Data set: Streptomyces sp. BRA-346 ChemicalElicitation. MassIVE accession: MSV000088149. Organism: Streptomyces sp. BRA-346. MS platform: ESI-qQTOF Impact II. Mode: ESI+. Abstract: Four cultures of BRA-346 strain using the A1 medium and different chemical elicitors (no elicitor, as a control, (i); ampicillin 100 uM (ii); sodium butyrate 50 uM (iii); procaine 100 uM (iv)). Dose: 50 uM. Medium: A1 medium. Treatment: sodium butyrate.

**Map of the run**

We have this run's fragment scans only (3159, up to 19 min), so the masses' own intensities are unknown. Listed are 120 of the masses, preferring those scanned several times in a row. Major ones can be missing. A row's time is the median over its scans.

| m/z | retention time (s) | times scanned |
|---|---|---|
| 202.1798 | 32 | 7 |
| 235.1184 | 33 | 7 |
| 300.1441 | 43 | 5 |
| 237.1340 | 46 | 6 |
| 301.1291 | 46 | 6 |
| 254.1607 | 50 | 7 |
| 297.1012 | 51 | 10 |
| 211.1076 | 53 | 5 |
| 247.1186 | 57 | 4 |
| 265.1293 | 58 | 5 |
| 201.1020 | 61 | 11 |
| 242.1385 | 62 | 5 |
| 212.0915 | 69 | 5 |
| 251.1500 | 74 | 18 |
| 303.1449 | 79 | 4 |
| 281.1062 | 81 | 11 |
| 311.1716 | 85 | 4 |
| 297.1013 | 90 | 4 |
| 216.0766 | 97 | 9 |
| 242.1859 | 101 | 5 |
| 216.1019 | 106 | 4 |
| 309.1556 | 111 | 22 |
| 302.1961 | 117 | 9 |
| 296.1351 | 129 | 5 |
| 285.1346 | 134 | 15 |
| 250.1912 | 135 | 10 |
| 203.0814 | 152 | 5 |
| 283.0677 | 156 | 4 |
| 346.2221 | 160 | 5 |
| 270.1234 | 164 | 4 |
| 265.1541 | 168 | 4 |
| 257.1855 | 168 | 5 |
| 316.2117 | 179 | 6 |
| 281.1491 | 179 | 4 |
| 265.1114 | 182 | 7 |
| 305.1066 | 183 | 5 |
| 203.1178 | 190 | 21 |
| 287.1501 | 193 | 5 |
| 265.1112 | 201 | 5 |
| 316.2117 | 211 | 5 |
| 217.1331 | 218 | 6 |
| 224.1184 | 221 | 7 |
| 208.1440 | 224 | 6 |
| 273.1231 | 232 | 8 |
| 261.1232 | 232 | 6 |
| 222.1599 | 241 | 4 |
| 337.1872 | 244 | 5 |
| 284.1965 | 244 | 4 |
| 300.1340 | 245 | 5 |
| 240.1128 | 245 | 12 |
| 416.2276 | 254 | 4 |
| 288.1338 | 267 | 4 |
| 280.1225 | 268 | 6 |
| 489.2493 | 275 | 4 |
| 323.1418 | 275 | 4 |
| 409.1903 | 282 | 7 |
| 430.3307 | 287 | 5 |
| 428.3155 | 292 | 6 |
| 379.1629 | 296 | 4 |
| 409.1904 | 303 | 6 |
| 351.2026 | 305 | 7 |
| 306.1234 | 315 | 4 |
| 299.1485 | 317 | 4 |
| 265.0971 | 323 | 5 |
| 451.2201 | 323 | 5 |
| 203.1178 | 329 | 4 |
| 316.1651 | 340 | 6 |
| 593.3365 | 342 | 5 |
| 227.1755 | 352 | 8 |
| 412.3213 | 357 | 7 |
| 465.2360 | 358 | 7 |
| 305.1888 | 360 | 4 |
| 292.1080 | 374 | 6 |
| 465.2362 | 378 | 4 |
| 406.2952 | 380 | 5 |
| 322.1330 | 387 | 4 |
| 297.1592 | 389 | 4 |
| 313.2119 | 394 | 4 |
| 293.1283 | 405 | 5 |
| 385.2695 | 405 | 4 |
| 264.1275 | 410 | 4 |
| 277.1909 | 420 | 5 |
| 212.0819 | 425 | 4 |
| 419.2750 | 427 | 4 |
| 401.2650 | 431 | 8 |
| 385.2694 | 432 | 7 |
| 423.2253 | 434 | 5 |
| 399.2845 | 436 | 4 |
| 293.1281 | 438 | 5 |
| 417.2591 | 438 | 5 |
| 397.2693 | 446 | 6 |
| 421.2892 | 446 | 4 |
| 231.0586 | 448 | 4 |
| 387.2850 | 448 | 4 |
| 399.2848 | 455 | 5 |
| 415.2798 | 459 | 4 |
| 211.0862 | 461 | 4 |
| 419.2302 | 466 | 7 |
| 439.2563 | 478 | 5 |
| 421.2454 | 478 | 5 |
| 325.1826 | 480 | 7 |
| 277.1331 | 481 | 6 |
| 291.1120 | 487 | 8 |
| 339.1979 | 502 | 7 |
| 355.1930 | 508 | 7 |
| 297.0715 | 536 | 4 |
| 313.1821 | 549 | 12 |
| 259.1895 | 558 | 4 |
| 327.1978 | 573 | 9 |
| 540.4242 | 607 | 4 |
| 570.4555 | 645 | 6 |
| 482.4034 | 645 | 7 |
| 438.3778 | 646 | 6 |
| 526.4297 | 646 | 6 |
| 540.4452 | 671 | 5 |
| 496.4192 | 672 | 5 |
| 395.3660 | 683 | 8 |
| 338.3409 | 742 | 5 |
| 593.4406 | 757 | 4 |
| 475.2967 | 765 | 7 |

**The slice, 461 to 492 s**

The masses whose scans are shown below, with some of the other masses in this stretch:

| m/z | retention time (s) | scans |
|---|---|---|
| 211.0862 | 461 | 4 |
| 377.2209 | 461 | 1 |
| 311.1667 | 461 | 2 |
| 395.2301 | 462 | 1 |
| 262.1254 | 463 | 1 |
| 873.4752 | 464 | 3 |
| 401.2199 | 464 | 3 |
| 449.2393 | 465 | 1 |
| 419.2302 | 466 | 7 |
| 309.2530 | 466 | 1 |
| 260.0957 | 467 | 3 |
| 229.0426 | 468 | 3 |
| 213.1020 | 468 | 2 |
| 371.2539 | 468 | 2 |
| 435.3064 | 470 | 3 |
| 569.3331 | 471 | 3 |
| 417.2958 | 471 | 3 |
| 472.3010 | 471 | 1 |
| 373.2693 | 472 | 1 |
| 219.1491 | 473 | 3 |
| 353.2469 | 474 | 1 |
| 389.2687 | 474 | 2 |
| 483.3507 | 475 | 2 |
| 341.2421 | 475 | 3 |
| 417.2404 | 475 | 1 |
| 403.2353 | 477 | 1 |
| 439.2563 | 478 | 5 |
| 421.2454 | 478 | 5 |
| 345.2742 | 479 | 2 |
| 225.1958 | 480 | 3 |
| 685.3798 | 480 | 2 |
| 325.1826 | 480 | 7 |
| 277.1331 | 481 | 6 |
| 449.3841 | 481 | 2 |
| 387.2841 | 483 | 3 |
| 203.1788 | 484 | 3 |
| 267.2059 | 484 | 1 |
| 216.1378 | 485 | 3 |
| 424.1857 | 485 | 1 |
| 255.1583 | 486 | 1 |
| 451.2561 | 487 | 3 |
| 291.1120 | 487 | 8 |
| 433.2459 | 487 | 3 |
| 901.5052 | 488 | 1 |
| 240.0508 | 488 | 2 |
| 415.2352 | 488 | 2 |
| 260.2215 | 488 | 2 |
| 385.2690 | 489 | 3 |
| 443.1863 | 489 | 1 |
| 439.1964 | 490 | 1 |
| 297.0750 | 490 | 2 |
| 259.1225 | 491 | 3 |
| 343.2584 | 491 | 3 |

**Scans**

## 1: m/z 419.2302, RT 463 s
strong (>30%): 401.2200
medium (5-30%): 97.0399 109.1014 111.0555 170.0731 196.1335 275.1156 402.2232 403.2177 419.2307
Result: Mass differences fit H2O to 401.2200. Small ions: 111.0555 C5H7N2O+, 109.1014 C8H13+, 97.0399 C4H5N2O+.

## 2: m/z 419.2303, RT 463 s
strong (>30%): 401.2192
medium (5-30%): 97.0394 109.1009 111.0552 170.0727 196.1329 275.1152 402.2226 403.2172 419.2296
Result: Mass differences fit H2O to 401.2192. Small ions: 111.0552 C5H7N2O+, 109.1009 C8H13+, 97.0394 C4H5N2O+. Ranked ion formulas (unconfirmed): C24H32N2NaO3+, score 0.09.

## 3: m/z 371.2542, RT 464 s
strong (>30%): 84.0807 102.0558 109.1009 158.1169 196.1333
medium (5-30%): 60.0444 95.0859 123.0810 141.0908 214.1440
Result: Likely formula C19H34N2O5 ([M+H]+, ion C19H35N2O5+).
Annotated peaks:
214.1440 C11H20NO3+
196.1333 C11H18NO2+
158.1169 C8H16NO2+
141.0908 C8H13O2+
123.0810 C8H11O+
109.1009 C8H13+
102.0558 C4H8NO2+
95.0859 C7H11+
84.0807 C5H10N+
60.0444 C2H6NO+

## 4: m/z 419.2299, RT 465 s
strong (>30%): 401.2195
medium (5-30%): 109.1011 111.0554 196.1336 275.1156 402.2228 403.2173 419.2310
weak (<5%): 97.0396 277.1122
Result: Mass differences fit H2O to 401.2195. Small ions: 111.0554 C5H7N2O+, 109.1011 C8H13+.

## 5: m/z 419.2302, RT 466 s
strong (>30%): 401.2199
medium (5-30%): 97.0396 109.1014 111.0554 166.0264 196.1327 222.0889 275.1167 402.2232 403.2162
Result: Mass differences fit H2O to 401.2199. Small ions: 111.0554 C5H7N2O+, 109.1014 C8H13+, 97.0396 C4H5N2O+. Ranked ion formulas (unconfirmed): C24H32N2NaO3+, score 0.22.

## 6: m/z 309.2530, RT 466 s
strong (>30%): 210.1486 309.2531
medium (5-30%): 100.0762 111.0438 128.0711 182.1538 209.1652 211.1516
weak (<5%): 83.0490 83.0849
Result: Likely formula C18H32N2O2 ([M+H]+, ion C18H33N2O2+).
Annotated peaks:
309.2531 C18H33N2O2+ precursor
210.1486 C12H20NO2+ (loss of C6H13N)
209.1652 C12H21N2O+
182.1538 C11H20NO+
128.0711 C6H10NO2+
111.0438 C6H7O2+
100.0762 C5H10NO+
Candidates for C18H32N2O2 [M+H]+, with the chance of each:
48% N,N'-dicyclohexylhexanediamide, O=C(CCCCC(=O)NC1CCCCC1)NC1CCCCC1
3% N,N'-bis[(E)-hex-1-enyl]hexanediamide, CCCCC=CNC(=O)CCCCC(=O)NC=CCCCC
49% not listed

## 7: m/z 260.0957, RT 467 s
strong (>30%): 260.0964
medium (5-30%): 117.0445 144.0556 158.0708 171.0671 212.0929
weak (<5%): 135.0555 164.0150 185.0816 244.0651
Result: Likely formula C12H13N5S ([M+H]+, ion C12H14N5S+).
Annotated peaks:
260.0964 C12H14N5S+ precursor
244.0651 C11H10N5S+ (loss of CH4)
212.0929 C11H10N5+ (loss of CH4S)
185.0816 C10H9N4+ (loss of C2H5NS)
171.0671 C9H7N4+ (loss of C3H7NS)
164.0150 C6H4N4S+•
158.0708 C9H8N3+
144.0556 C8H6N3+
117.0445 C7H5N2+

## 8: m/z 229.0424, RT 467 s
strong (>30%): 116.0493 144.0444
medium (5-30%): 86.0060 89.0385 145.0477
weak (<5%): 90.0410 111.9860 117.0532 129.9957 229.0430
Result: Likely formula C12H8N2OS ([M+H]+, ion C12H9N2OS+). Class: Indoles and derivatives.
Annotated peaks:
229.0430 C12H9N2OS+ precursor
144.0444 C9H6NO+ (loss of C3H3NS)
116.0493 C8H6N+
89.0385 C7H5+
86.0060 C3H4NS+

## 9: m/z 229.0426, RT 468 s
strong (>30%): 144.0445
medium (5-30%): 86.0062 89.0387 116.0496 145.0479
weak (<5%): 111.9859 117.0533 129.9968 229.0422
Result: Likely formula C12H8N2OS ([M+H]+, ion C12H9N2OS+). Class: Indoles and derivatives.
Annotated peaks:
229.0422 C12H9N2OS+ precursor
144.0445 C9H6NO+ (loss of C3H3NS)
116.0496 C8H6N+
89.0387 C7H5+
86.0062 C3H4NS+

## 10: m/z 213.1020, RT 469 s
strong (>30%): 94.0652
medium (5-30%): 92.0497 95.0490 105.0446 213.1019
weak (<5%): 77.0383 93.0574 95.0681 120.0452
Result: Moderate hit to 1,3-Diphenylurea, O=C(Nc1ccccc1)Nc1ccccc1; C13H12N2O as [M+H]+. The formula is firmer than the structure. Compound class: Benzene and substituted derivatives.
Annotated peaks:
213.1019 C13H13N2O+ precursor
120.0452 C7H6NO+ (loss of C6H7N)
94.0652 C6H8N+
92.0497 C6H6N+
77.0383 C6H5+

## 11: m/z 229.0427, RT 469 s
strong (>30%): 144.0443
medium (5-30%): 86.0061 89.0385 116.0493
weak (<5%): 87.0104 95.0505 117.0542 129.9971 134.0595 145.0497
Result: Likely formula C12H8N2OS ([M+H]+, ion C12H9N2OS+). Class: Indoles and derivatives.
Annotated peaks:
144.0443 C9H6NO+ (loss of C3H3NS)
116.0493 C8H6N+
89.0385 C7H5+
86.0061 C3H4NS+

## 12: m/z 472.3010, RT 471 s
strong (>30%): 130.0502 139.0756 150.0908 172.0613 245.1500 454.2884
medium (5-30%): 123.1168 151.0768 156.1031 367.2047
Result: Likely formula C23H41N3O7 ([M+H]+, ion C23H42N3O7+).
Annotated peaks:
454.2884 C23H40N3O6+ (loss of H2O)
245.1500 C11H21N2O4+
172.0613 C7H10NO4+
150.0908 C9H12NO+
139.0756 C8H11O2+
130.0502 C5H8NO3+
123.1168 C9H15+

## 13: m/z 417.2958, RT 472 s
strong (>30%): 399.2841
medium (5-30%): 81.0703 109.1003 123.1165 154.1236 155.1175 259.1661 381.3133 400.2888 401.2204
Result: Ion formula probably C21H41N2O6+. This ion alone may not settle the call.
Annotated peaks:
399.2841 C21H39N2O5+ (loss of H2O)
259.1661 C12H23N2O4+
155.1175 C8H15N2O+
154.1236 C9H16NO+
123.1165 C9H15+
109.1003 C8H13+
81.0703 C6H9+

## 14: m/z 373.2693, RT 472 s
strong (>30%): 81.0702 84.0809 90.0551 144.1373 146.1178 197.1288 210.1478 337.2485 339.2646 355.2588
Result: Ion formula probably C19H37N2O5+.
Annotated peaks:
355.2588 C19H35N2O4+ (loss of H2O)
337.2485 C19H33N2O3+ (loss of 2 H2O)
210.1478 C12H20NO2+
197.1288 C10H17N2O2+
146.1178 C7H16NO2+
144.1373 C8H18NO+
90.0551 C3H8NO2+
84.0809 C5H10N+
81.0702 C6H9+

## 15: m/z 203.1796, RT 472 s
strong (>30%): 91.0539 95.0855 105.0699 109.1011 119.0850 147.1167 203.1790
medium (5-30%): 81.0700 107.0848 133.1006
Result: Ion formula C15H23+; adduct and structure open.
Annotated peaks:
203.1790 C15H23+ precursor
147.1167 C11H15+ (loss of C4H8)
133.1006 C10H13+ (loss of C5H10)
119.0850 C9H11+ (loss of C6H12)
109.1011 C8H13+ (loss of C7H10)
107.0848 C8H11+ (loss of C7H12)
105.0699 C8H9+ (loss of C7H14)
95.0855 C7H11+
91.0539 C7H7+
81.0700 C6H9+

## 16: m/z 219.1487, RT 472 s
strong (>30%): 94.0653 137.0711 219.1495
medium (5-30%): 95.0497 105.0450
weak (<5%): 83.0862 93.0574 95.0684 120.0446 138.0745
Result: Ion formula C13H19N2O+; adduct and structure open. Class: Benzene and substituted derivatives.
Annotated peaks:
219.1495 C13H19N2O+ precursor
137.0711 C7H9N2O+ (loss of C6H10)
105.0450 C6H5N2+
95.0497 C6H7O+
94.0653 C6H8N+

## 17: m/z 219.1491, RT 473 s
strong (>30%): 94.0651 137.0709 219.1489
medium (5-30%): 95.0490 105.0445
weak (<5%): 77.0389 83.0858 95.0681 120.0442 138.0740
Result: Ion formula C13H19N2O+; adduct and structure open. Class: Benzene and substituted derivatives.
Annotated peaks:
219.1489 C13H19N2O+ precursor
137.0709 C7H9N2O+ (loss of C6H10)
120.0442 C7H6NO+ (loss of C6H13N)
105.0445 C6H5N2+
95.0490 C6H7O+
94.0651 C6H8N+
77.0389 C6H5+

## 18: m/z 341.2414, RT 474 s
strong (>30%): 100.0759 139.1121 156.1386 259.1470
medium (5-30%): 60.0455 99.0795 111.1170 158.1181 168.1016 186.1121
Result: Ion formula C18H33N2O4+; adduct and structure open.
Annotated peaks:
186.1121 C9H16NO3+
168.1016 C9H14NO2+
158.1181 C8H16NO2+
156.1386 C9H18NO+
139.1121 C9H15O+
111.1170 C8H15+
100.0759 C5H10NO+
99.0795 C6H11O+

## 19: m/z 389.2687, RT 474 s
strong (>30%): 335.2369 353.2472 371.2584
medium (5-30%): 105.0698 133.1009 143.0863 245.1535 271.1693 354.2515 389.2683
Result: Ion formula C24H37O4+; adduct and structure open. Class: Steroids and steroid derivatives.
Annotated peaks:
389.2683 C24H37O4+ precursor
371.2584 C24H35O3+ (loss of H2O)
353.2472 C24H33O2+ (loss of 2 H2O)
335.2369 C24H31O+ (loss of 3 H2O)
271.1693 C18H23O2+
245.1535 C16H21O2+
143.0863 C11H11+
133.1009 C10H13+
105.0698 C8H9+

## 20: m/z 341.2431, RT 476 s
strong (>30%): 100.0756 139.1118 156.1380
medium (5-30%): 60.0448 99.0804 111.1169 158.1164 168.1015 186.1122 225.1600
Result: Ion formula C18H33N2O4+; adduct and structure open.
Annotated peaks:
225.1600 C12H21N2O2+
186.1122 C9H16NO3+
168.1015 C9H14NO2+
156.1380 C9H18NO+
139.1118 C9H15O+
111.1169 C8H15+
100.0756 C5H10NO+
99.0804 C6H11O+
60.0448 C2H6NO+

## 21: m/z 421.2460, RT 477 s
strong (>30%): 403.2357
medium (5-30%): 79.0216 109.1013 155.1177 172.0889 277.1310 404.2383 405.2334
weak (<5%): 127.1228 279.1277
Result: Mass differences fit H2O to 403.2357. Small ions: 109.1013 C8H13+.

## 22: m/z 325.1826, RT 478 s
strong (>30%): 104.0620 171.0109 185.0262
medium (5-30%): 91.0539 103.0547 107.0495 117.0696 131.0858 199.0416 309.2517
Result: Ion formula probably C18H29O3S+.
Annotated peaks:
199.0416 C9H11O3S+
185.0262 C8H9O3S+
171.0109 C7H7O3S+
131.0858 C10H11+
117.0696 C9H9+
107.0495 C7H7O+
104.0620 C8H8+•
103.0547 C8H7+
91.0539 C7H7+

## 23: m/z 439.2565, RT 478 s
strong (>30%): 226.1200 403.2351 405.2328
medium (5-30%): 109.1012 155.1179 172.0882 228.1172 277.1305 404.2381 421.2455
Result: Mass differences fit 2 H2O to 403.2351. Small ions: 155.1179 C8H15N2O+, 109.1012 C8H13+.

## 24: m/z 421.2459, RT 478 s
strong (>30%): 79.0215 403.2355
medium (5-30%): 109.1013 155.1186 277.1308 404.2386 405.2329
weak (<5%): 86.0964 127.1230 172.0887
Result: Mass differences fit H2O to 403.2355. Small ions: 155.1186 C8H15N2O+, 109.1013 C8H13+.

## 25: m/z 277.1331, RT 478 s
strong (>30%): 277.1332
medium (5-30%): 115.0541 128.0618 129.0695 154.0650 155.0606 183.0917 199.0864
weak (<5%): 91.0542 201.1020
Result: Ion formula C18H17N2O+; adduct and structure open.
Annotated peaks:
277.1332 C18H17N2O+ precursor
201.1020 C12H13N2O+ (loss of C6H4)
199.0864 C12H11N2O+ (loss of C6H6)
183.0917 C12H11N2+ (loss of C6H6O)
155.0606 C10H7N2+
154.0650 C11H8N+
129.0695 C10H9+
128.0618 C10H8+•
115.0541 C9H7+
91.0542 C7H7+

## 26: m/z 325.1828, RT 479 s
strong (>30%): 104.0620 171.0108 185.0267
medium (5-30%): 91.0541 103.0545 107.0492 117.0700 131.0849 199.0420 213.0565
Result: Ion formula probably C18H29O3S+.
Annotated peaks:
199.0420 C9H11O3S+
185.0267 C8H9O3S+
171.0108 C7H7O3S+
131.0849 C10H11+
117.0700 C9H9+
107.0492 C7H7O+
104.0620 C8H8+•
103.0545 C8H7+
91.0541 C7H7+

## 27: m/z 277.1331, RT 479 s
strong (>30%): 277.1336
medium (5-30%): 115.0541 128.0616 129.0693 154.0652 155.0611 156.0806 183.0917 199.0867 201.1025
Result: Ion formula C18H17N2O+; adduct and structure open.
Annotated peaks:
277.1336 C18H17N2O+ precursor
201.1025 C12H13N2O+ (loss of C6H4)
199.0867 C12H11N2O+ (loss of C6H6)
183.0917 C12H11N2+ (loss of C6H6O)
156.0806 C11H10N+
155.0611 C10H7N2+
154.0652 C11H8N+
129.0693 C10H9+
128.0616 C10H8+•
115.0541 C9H7+

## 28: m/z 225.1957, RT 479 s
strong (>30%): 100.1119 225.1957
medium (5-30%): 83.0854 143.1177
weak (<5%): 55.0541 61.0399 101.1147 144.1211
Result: Ion formula C13H25N2O+; adduct and structure open. Class: Organic carbonic acids and derivatives.
Annotated peaks:
225.1957 C13H25N2O+ precursor
143.1177 C7H15N2O+ (loss of C6H10)
100.1119 C6H14N+
83.0854 C6H11+
55.0541 C4H7+

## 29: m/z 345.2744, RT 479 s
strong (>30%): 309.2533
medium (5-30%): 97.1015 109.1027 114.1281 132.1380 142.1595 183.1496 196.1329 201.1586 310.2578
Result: Ion formula probably C18H37N2O4+.
Annotated peaks:
309.2533 C18H33N2O2+ (loss of 2 H2O)
201.1586 C10H21N2O2+
183.1496 C10H19N2O+
142.1595 C9H20N+
132.1380 C7H18NO+
114.1281 C7H16N+
97.1015 C7H13+

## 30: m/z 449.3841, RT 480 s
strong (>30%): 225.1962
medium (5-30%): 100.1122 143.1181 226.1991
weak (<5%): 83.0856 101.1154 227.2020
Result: Ion formula C26H49N4O2+; adduct and structure open. Class: Organic carbonic acids and derivatives.
Annotated peaks:
225.1962 C13H25N2O+
143.1181 C7H15N2O+
100.1122 C6H14N+

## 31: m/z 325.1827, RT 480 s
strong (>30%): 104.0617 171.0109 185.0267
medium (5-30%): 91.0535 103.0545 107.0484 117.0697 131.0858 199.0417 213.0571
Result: Ion formula probably C18H29O3S+.
Annotated peaks:
213.0571 C10H13O3S+
199.0417 C9H11O3S+
185.0267 C8H9O3S+
171.0109 C7H7O3S+
131.0858 C10H11+
117.0697 C9H9+
107.0484 C7H7O+
104.0617 C8H8+•
103.0545 C8H7+
91.0535 C7H7+

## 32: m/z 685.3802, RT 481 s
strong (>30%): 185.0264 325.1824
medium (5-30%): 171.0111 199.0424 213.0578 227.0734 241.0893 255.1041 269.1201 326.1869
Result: Ranked ion formulas (unconfirmed): C32H61O13S+, score 0.44.

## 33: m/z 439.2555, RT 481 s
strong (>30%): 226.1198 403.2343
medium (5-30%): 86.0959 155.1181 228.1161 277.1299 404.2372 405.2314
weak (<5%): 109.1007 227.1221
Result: Mass differences fit 2 H2O to 403.2343. Small ions: 155.1181 C8H15N2O+, 86.0959 C5H12N+.

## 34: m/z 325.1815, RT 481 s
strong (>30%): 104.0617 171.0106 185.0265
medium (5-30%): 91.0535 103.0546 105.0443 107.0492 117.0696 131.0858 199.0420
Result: Ion formula probably C18H29O3S+.
Annotated peaks:
199.0420 C9H11O3S+
185.0265 C8H9O3S+
171.0106 C7H7O3S+
131.0858 C10H11+
117.0696 C9H9+
107.0492 C7H7O+
104.0617 C8H8+•
103.0546 C8H7+
91.0535 C7H7+

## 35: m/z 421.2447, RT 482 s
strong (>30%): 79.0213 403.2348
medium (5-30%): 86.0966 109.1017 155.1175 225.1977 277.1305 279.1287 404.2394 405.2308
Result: Mass differences fit H2O to 403.2348. Small ions: 109.1017 C8H13+, 86.0966 C5H12N+.

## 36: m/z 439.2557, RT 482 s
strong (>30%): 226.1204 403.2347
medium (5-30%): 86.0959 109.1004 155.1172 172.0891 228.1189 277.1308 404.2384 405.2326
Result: Mass differences fit 2 H2O to 403.2347. Small ions: 109.1004 C8H13+, 86.0959 C5H12N+.

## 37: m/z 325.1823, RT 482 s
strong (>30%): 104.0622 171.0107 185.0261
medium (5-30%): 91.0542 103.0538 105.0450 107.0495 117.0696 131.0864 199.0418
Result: Ion formula probably C18H29O3S+.
Annotated peaks:
199.0418 C9H11O3S+
185.0261 C8H9O3S+
171.0107 C7H7O3S+
131.0864 C10H11+
117.0696 C9H9+
107.0495 C7H7O+
104.0622 C8H8+•
103.0538 C8H7+
91.0542 C7H7+

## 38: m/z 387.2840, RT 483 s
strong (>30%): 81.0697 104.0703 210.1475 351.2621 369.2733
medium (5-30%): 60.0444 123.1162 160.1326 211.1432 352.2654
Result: Ion formula probably C20H39N2O5+. This ion alone may not settle the call.
Annotated peaks:
369.2733 C20H37N2O4+ (loss of H2O)
351.2621 C20H35N2O3+ (loss of 2 H2O)
211.1432 C11H19N2O2+
160.1326 C8H18NO2+
123.1162 C9H15+
104.0703 C4H10NO2+
81.0697 C6H9+
60.0444 C2H6NO+

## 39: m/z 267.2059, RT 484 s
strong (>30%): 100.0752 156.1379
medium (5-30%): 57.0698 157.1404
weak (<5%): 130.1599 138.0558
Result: Likely formula C15H26N2O2 ([M+H]+, ion C15H27N2O2+).
Annotated peaks:
156.1379 C9H18NO+
138.0558 C7H8NO2+
130.1599 C8H20N+
100.0752 C5H10NO+
57.0698 C4H9+

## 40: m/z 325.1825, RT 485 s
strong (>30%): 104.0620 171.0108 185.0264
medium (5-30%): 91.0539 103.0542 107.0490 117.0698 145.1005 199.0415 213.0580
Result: Ion formula probably C18H29O3S+.
Annotated peaks:
213.0580 C10H13O3S+
199.0415 C9H11O3S+
185.0264 C8H9O3S+
171.0108 C7H7O3S+
145.1005 C11H13+
117.0698 C9H9+
107.0490 C7H7O+
104.0620 C8H8+•
103.0542 C8H7+
91.0539 C7H7+

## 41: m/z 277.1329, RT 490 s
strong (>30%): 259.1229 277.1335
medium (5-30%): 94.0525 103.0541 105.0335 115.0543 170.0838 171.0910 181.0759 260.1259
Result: Ion formula C18H17N2O+; adduct and structure open.
Annotated peaks:
277.1335 C18H17N2O+ precursor
259.1229 C18H15N2+ (loss of H2O)
181.0759 C12H9N2+ (loss of C6H8O)
171.0910 C11H11N2+
170.0838 C11H10N2+•
115.0543 C9H7+
105.0335 C7H5O+
103.0541 C8H7+
94.0525 C5H6N2+•

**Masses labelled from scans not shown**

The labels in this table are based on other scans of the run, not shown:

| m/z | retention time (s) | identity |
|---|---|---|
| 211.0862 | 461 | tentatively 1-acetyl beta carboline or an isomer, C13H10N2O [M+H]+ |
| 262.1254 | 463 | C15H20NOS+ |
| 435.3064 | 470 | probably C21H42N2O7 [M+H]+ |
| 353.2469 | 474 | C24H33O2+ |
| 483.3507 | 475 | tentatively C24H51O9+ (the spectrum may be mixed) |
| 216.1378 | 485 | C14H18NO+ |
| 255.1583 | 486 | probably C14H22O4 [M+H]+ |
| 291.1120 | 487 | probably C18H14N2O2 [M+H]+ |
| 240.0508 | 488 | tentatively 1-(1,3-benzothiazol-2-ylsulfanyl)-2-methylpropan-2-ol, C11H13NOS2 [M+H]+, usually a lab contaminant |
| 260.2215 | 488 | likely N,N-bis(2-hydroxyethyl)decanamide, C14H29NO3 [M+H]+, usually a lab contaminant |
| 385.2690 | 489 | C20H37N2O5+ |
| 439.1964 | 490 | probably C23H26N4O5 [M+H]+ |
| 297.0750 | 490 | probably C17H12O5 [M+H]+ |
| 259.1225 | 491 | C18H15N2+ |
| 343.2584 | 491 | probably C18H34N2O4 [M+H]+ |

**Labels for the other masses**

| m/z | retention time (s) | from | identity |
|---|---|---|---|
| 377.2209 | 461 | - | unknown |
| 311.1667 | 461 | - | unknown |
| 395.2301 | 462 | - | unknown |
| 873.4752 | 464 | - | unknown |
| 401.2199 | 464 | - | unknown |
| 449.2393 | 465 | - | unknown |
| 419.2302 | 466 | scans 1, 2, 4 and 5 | unknown |
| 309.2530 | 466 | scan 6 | probably C18H32N2O2 [M+H]+ |
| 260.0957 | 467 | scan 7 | probably C12H13N5S [M+H]+ |
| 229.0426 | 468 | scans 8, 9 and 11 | probably C12H8N2OS [M+H]+ |
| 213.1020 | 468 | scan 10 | tentatively 1,3-Diphenylurea or an isomer, C13H12N2O [M+H]+, usually a lab contaminant |
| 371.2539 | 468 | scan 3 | probably C19H34N2O5 [M+H]+ |
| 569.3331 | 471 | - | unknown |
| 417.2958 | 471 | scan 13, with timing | probably [M+H-H2O]+ of the molecule that gives 435.3064 (C21H42N2O7) |
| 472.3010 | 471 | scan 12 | probably C23H41N3O7 [M+H]+ |
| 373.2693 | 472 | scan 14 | tentatively C19H37N2O5+ |
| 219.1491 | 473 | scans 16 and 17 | C13H19N2O+ |
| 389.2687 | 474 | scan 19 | C24H37O4+ |
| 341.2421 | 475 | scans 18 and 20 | C18H33N2O4+ |
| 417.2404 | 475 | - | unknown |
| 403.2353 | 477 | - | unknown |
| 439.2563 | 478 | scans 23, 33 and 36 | unknown |
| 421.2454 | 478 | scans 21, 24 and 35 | unknown |
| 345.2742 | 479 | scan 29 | tentatively C18H37N2O4+ |
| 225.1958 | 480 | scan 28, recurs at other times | C13H25N2O+ (perhaps background, or a peak's tail) |
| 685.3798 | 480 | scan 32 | unknown |
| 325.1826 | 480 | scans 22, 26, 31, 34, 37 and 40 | tentatively C18H29O3S+ |
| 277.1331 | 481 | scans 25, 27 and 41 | C18H17N2O+ |
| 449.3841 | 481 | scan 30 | C26H49N4O2+ |
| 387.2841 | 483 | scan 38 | tentatively C20H39N2O5+ |
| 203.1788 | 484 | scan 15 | C15H23+ |
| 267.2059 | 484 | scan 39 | probably C15H26N2O2 [M+H]+ |
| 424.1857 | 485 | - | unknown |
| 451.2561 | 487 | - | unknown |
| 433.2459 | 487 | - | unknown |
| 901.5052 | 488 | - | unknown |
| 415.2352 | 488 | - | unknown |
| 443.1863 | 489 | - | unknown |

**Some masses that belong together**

- At 470 s, 2 masses probably come from one molecule, C21H42N2O7: 435.3064 [M+H]+ and 417.2958 [M+H-H2O]+.